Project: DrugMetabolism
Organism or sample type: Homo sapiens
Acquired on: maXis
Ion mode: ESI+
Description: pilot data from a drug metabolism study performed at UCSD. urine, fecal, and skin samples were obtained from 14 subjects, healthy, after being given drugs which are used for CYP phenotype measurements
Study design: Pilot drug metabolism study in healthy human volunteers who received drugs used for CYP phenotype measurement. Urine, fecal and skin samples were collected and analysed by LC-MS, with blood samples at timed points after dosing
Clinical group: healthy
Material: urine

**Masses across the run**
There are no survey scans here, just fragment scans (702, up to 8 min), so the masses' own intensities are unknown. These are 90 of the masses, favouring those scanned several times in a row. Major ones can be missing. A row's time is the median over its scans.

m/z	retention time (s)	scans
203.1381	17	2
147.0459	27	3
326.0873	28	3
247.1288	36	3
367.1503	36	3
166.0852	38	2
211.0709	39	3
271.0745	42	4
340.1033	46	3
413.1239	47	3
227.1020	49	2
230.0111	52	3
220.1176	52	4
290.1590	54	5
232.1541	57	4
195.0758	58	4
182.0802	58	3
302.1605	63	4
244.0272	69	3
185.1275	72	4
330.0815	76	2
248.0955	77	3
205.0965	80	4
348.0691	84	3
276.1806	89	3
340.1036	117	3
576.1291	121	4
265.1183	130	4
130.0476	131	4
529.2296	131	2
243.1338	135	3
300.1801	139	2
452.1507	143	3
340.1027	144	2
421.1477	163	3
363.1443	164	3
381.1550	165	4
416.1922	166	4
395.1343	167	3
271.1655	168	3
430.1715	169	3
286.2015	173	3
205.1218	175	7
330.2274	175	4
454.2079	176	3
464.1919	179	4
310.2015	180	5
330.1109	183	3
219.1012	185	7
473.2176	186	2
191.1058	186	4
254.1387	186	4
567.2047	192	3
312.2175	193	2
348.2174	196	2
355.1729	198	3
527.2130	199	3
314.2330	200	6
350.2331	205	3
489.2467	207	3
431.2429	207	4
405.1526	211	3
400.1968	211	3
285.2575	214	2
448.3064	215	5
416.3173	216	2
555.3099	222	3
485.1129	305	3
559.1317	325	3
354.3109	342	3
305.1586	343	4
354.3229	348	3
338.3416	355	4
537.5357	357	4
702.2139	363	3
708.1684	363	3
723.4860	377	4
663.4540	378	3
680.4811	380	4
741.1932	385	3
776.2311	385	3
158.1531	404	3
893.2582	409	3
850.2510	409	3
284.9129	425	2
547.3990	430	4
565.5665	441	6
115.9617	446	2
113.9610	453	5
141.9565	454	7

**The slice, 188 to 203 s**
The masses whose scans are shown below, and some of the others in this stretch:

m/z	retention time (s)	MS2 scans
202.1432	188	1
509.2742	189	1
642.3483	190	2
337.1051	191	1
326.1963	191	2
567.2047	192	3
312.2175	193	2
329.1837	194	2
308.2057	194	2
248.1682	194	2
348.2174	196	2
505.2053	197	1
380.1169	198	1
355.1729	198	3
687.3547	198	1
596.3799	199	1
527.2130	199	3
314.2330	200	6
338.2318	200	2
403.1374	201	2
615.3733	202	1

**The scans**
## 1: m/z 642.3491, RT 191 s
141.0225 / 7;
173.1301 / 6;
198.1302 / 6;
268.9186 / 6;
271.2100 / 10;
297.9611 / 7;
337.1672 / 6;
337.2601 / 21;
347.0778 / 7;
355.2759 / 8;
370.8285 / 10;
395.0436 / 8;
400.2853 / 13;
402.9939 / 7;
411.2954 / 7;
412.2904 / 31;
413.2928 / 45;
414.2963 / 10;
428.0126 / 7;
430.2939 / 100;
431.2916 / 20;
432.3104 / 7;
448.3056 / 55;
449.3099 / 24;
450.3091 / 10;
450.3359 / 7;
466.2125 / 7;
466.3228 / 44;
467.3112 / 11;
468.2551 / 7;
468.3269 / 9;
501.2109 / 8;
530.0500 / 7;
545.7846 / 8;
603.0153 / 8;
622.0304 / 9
Tentative composition C32H52NO12+. Estimated probability 0.53.
Chance of each structure for C32H51NO12 [M+H]+:
  32% CC(CCC(=O)NCC(=O)O)C1CCC2C3C(O)CC4CC(OC5OC(C(=O)O)C(O)C(O)C5O)CCC4(C)C3CC(O)C12C
  4% CC(CCC(=O)NCC(=O)O)C1CCC2C3CCC4CC(OC5OC(C(=O)O)C(O)C(O)C5O)CC(O)C4(C)C3CC(O)C12C
  64% not listed
Peak formulas, by exact mass:
  m/z 173.1301 C13H17+
  m/z 412.2904 C19H42NO8+
  m/z 430.2939 C26H40NO4+
  m/z 431.2916 C30H39O2+
  m/z 432.3104 C26H42NO4+
  m/z 448.3056 C26H42NO5+ loss of C6H10O7
  m/z 467.3112 C30H43O4+
  m/z 468.2551 C24H38NO8+ loss of C8H14O4

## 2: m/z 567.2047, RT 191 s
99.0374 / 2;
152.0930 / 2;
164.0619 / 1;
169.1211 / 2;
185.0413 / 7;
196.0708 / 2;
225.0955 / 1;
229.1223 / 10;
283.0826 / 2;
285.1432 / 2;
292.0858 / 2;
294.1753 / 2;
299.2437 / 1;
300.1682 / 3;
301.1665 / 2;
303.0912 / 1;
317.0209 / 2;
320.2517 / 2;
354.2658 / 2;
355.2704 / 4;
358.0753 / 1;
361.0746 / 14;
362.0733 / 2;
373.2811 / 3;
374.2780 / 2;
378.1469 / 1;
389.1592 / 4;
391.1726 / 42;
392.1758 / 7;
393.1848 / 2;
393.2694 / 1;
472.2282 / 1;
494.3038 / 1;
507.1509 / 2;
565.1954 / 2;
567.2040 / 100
Tentative composition C25H36NaO13+. Estimated probability 0.51.
Peak formulas, by exact mass:
  m/z 169.1211 C10H17O2+
  m/z 229.1223 C15H17O2+
  m/z 567.2040 C25H36NaO13+ (precursor)

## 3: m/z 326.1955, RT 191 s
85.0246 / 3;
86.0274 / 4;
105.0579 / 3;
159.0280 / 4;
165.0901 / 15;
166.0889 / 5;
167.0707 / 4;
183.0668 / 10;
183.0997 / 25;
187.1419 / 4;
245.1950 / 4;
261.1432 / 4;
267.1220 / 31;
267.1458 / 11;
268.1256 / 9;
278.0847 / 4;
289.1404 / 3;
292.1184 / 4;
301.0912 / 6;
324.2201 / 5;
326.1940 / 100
Ion C17H28NO5+, likely [M+H]+ of C17H27NO5; structure open. A better scan would help confirm this. Estimated probability 0.82.
Peak formulas, by exact mass:
  m/z 159.0280 C6H7O5+ loss of C11H21N
  m/z 165.0901 C10H13O2+ loss of C7H15NO3
  m/z 183.0997 C10H15O3+ loss of C7H13NO2
  m/z 267.1220 C14H19O5+ loss of C3H9N
  m/z 326.1940 C17H28NO5+ (precursor)

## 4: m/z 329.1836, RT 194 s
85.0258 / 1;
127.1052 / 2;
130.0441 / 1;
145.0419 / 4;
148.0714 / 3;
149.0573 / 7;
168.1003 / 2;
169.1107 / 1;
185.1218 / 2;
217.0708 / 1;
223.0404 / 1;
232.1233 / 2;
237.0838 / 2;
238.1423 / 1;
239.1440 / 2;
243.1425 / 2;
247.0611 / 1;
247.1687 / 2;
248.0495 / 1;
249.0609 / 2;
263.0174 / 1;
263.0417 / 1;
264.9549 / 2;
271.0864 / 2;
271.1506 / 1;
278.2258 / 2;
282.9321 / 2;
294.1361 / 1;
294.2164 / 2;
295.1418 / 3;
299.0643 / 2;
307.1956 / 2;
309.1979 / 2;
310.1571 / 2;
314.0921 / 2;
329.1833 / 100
Tentative composition C17H26N2NaO3+. This ion alone may not settle the call.

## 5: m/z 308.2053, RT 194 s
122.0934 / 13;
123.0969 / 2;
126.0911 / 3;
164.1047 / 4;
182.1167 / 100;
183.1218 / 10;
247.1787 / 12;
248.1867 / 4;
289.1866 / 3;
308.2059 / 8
Tentative composition C17H27N2O3+. What was isolated is the M+1 isotope of that ion. Estimated probability 0.60.

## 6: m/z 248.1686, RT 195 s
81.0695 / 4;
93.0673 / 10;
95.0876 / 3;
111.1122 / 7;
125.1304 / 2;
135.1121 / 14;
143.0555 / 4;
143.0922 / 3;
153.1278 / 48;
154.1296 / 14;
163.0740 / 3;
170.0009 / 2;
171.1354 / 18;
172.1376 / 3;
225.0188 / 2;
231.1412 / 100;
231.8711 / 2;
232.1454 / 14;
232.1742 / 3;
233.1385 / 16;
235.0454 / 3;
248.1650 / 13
Tentative composition C12H26NO2S+. This ion alone may not settle the call. Estimated probability 0.70.
Peak formulas, by exact mass:
  m/z 81.0695 C6H9+
  m/z 171.1354 C10H19O2+ loss of C2H7NS
  m/z 231.1412 C12H23O2S+ loss of NH3
  m/z 248.1650 C12H26NO2S+ (precursor)

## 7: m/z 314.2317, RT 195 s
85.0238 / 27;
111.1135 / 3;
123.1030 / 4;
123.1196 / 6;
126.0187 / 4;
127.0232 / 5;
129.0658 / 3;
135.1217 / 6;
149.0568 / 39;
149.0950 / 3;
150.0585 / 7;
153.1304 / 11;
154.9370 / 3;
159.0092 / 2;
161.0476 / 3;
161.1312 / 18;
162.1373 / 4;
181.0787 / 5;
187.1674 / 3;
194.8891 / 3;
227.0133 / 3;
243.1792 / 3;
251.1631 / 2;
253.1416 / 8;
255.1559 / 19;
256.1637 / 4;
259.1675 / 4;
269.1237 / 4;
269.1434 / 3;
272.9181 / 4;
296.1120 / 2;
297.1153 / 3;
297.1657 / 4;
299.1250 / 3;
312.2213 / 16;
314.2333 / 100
Ion formula C17H32NO4+; adduct and structure open. A better scan would help confirm this.

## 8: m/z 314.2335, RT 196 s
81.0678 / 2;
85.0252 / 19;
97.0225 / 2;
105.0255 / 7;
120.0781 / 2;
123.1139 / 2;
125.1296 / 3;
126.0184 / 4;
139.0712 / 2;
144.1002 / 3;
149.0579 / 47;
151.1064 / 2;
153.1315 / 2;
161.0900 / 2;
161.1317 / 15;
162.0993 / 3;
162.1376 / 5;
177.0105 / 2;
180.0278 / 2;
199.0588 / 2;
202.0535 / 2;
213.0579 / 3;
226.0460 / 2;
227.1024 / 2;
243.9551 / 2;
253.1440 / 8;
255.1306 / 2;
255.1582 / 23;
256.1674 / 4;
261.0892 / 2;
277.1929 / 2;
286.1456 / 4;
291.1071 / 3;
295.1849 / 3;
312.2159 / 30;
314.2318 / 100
Ion formula C17H32NO4+; adduct and structure open. A better scan would help confirm this. Estimated probability 0.98.
Peak formulas, by exact mass:
  m/z 81.0678 C6H9+
  m/z 120.0781 C8H10N+
  m/z 126.0184 C5H4NO3+
  m/z 144.1002 C7H14NO2+ loss of C10H18O2
  m/z 149.0579 C9H9O2+
  m/z 161.1317 C12H17+
  m/z 255.1582 C14H23O4+ loss of C3H9N
  m/z 314.2318 C17H32NO4+ (precursor)

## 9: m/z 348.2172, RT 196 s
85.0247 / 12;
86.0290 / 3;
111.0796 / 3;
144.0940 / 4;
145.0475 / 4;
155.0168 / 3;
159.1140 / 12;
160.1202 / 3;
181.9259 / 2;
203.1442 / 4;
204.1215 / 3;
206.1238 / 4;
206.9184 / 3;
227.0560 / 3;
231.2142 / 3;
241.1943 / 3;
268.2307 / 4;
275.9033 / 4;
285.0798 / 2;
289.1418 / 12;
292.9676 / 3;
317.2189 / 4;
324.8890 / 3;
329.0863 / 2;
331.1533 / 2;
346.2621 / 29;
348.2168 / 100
Tentative composition C20H30NO4+.

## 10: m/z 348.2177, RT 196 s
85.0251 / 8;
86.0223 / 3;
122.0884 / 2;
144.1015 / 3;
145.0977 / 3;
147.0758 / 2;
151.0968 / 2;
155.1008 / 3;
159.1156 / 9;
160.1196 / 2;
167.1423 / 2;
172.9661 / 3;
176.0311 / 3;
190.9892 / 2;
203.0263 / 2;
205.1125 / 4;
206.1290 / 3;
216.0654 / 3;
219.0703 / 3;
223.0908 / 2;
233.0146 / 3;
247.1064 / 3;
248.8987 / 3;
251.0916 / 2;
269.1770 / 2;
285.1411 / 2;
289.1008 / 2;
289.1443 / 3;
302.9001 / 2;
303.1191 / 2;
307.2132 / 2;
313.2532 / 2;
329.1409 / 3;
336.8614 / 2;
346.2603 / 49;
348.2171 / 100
Small ions: 159.1156 C12H15+, 86.0223 C3H4NO2+.

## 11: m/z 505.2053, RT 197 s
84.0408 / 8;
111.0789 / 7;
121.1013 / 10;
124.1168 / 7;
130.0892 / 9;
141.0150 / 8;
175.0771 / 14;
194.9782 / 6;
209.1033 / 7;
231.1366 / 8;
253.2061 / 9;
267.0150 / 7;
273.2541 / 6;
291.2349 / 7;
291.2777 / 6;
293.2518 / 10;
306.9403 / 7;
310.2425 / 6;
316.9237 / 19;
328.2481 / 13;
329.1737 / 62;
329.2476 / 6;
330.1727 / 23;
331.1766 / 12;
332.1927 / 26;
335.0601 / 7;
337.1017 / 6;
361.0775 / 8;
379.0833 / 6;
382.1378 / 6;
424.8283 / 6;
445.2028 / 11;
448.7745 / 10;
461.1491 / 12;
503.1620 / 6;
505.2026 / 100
Losses from the precursor: C6H8O6 to 329.1737. Small ions: 121.1013 C9H13+.

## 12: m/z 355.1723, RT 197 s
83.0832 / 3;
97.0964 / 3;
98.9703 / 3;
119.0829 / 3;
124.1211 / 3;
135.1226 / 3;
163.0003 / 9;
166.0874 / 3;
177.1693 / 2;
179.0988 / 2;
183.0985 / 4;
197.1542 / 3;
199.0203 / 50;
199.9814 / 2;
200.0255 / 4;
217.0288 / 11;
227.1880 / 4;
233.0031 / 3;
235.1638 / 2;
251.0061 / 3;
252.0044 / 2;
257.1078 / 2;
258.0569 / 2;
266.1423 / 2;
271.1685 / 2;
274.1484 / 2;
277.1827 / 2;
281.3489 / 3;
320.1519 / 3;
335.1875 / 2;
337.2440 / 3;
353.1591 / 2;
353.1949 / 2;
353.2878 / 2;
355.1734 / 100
Tentative composition C16H28NaO7+. Estimated probability 0.57.
Peak formulas, by exact mass:
  m/z 83.0832 C6H11+
  m/z 199.0203 C6H8NaO6+ loss of C10H20O
  m/z 217.0288 C6H10NaO7+ loss of C10H18
  m/z 355.1734 C16H28NaO7+ (precursor)

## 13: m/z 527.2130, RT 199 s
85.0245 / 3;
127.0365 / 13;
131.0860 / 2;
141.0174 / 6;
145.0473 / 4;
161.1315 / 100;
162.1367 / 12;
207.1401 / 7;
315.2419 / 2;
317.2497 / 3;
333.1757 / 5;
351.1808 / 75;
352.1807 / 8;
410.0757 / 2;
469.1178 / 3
Losses from the precursor: C6H8O6 to 351.1808. Small ions: 161.1315 C12H17+.

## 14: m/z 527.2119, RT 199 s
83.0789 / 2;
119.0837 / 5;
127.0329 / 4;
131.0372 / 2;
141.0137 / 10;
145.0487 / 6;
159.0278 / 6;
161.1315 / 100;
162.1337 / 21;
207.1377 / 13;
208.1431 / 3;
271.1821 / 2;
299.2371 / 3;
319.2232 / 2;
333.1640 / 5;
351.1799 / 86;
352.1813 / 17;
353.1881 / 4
Tentative composition C25H35O12+. Estimated probability 0.77.
Peak formulas, by exact mass:
  m/z 119.0837 C9H11+
  m/z 145.0487 C6H9O4+
  m/z 159.0278 C6H7O5+
  m/z 161.1315 C12H17+
  m/z 207.1377 C13H19O2+
  m/z 333.1640 C19H25O5+ loss of C6H10O7
  m/z 351.1799 C19H27O6+ loss of C6H8O6

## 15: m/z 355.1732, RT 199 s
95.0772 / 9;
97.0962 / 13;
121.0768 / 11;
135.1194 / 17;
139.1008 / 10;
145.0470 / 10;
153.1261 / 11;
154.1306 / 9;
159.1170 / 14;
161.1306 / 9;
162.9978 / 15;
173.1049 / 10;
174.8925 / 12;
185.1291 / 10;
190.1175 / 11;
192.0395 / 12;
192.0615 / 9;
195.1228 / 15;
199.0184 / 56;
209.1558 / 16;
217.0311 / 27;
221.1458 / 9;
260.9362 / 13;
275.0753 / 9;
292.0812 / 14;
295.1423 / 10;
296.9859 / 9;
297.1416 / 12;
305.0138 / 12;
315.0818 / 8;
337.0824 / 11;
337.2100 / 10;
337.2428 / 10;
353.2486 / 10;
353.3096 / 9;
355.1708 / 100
Ion formula C16H28NaO7+; adduct and structure open. A better scan would help confirm this.

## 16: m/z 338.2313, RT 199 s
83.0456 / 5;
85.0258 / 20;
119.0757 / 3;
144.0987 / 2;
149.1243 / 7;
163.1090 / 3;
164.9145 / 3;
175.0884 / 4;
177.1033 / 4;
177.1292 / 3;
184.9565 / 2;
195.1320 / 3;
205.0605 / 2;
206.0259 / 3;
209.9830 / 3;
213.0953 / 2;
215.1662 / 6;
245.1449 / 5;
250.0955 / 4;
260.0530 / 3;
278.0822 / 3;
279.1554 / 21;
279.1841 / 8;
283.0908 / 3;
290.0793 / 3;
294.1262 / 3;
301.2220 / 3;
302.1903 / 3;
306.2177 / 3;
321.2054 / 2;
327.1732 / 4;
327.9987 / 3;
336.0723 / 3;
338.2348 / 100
Tentative composition C19H32NO4+. A better scan would help confirm this.

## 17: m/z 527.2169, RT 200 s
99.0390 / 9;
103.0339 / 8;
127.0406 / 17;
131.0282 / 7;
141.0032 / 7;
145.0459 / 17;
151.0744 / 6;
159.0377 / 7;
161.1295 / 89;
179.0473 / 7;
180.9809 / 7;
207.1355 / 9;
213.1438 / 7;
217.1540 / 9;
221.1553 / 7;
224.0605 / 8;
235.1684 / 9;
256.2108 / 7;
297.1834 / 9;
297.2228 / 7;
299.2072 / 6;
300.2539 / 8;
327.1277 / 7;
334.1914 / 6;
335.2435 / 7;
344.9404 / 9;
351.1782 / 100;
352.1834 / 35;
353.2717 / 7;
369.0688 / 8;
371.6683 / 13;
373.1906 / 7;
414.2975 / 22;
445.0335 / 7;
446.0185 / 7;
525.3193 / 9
Tentative composition C25H35O12+. A better scan would help confirm this. Estimated probability 0.75.
Peak formulas, by exact mass:
  m/z 151.0744 C9H11O2+
  m/z 161.1295 C12H17+
  m/z 179.0473 C13H7O+
  m/z 207.1355 C13H19O2+
  m/z 235.1684 C15H23O2+
  m/z 297.1834 C20H25O2+
  m/z 327.1277 C12H23O10+
  m/z 351.1782 C19H27O6+ loss of C6H8O6

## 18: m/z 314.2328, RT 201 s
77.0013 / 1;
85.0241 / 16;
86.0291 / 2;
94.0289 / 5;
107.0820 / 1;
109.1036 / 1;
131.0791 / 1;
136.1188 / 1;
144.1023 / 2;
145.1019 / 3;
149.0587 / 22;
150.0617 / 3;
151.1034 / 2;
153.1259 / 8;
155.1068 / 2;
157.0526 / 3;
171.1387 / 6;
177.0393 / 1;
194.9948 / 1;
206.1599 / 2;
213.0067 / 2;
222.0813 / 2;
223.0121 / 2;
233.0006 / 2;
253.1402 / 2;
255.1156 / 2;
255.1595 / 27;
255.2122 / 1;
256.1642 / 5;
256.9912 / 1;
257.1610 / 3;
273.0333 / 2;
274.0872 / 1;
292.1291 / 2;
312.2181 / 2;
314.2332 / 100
Ion formula C17H32NO4+; adduct and structure open.

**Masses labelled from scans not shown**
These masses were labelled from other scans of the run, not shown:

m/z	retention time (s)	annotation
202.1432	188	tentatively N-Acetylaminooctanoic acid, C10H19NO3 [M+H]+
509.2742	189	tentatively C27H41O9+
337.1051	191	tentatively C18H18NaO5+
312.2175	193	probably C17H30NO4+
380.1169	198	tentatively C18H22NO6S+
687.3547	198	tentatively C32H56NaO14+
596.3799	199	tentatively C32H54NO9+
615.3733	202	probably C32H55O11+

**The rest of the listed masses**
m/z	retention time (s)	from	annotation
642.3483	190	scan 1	tentatively C32H52NO12+
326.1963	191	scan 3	probably C17H27NO5 [M+H]+
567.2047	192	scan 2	tentatively C25H36NaO13+
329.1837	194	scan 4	tentatively C17H26N2NaO3+
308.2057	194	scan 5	perhaps an isotope peak of C17H27N2O3+
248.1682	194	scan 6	tentatively C12H26NO2S+
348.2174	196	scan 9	tentatively C20H30NO4+
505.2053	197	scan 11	unlabelled
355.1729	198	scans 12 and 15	tentatively C16H28NaO7+
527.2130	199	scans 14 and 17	tentatively C25H35O12+
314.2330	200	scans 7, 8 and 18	probably C17H32NO4+
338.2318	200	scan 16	tentatively C19H32NO4+
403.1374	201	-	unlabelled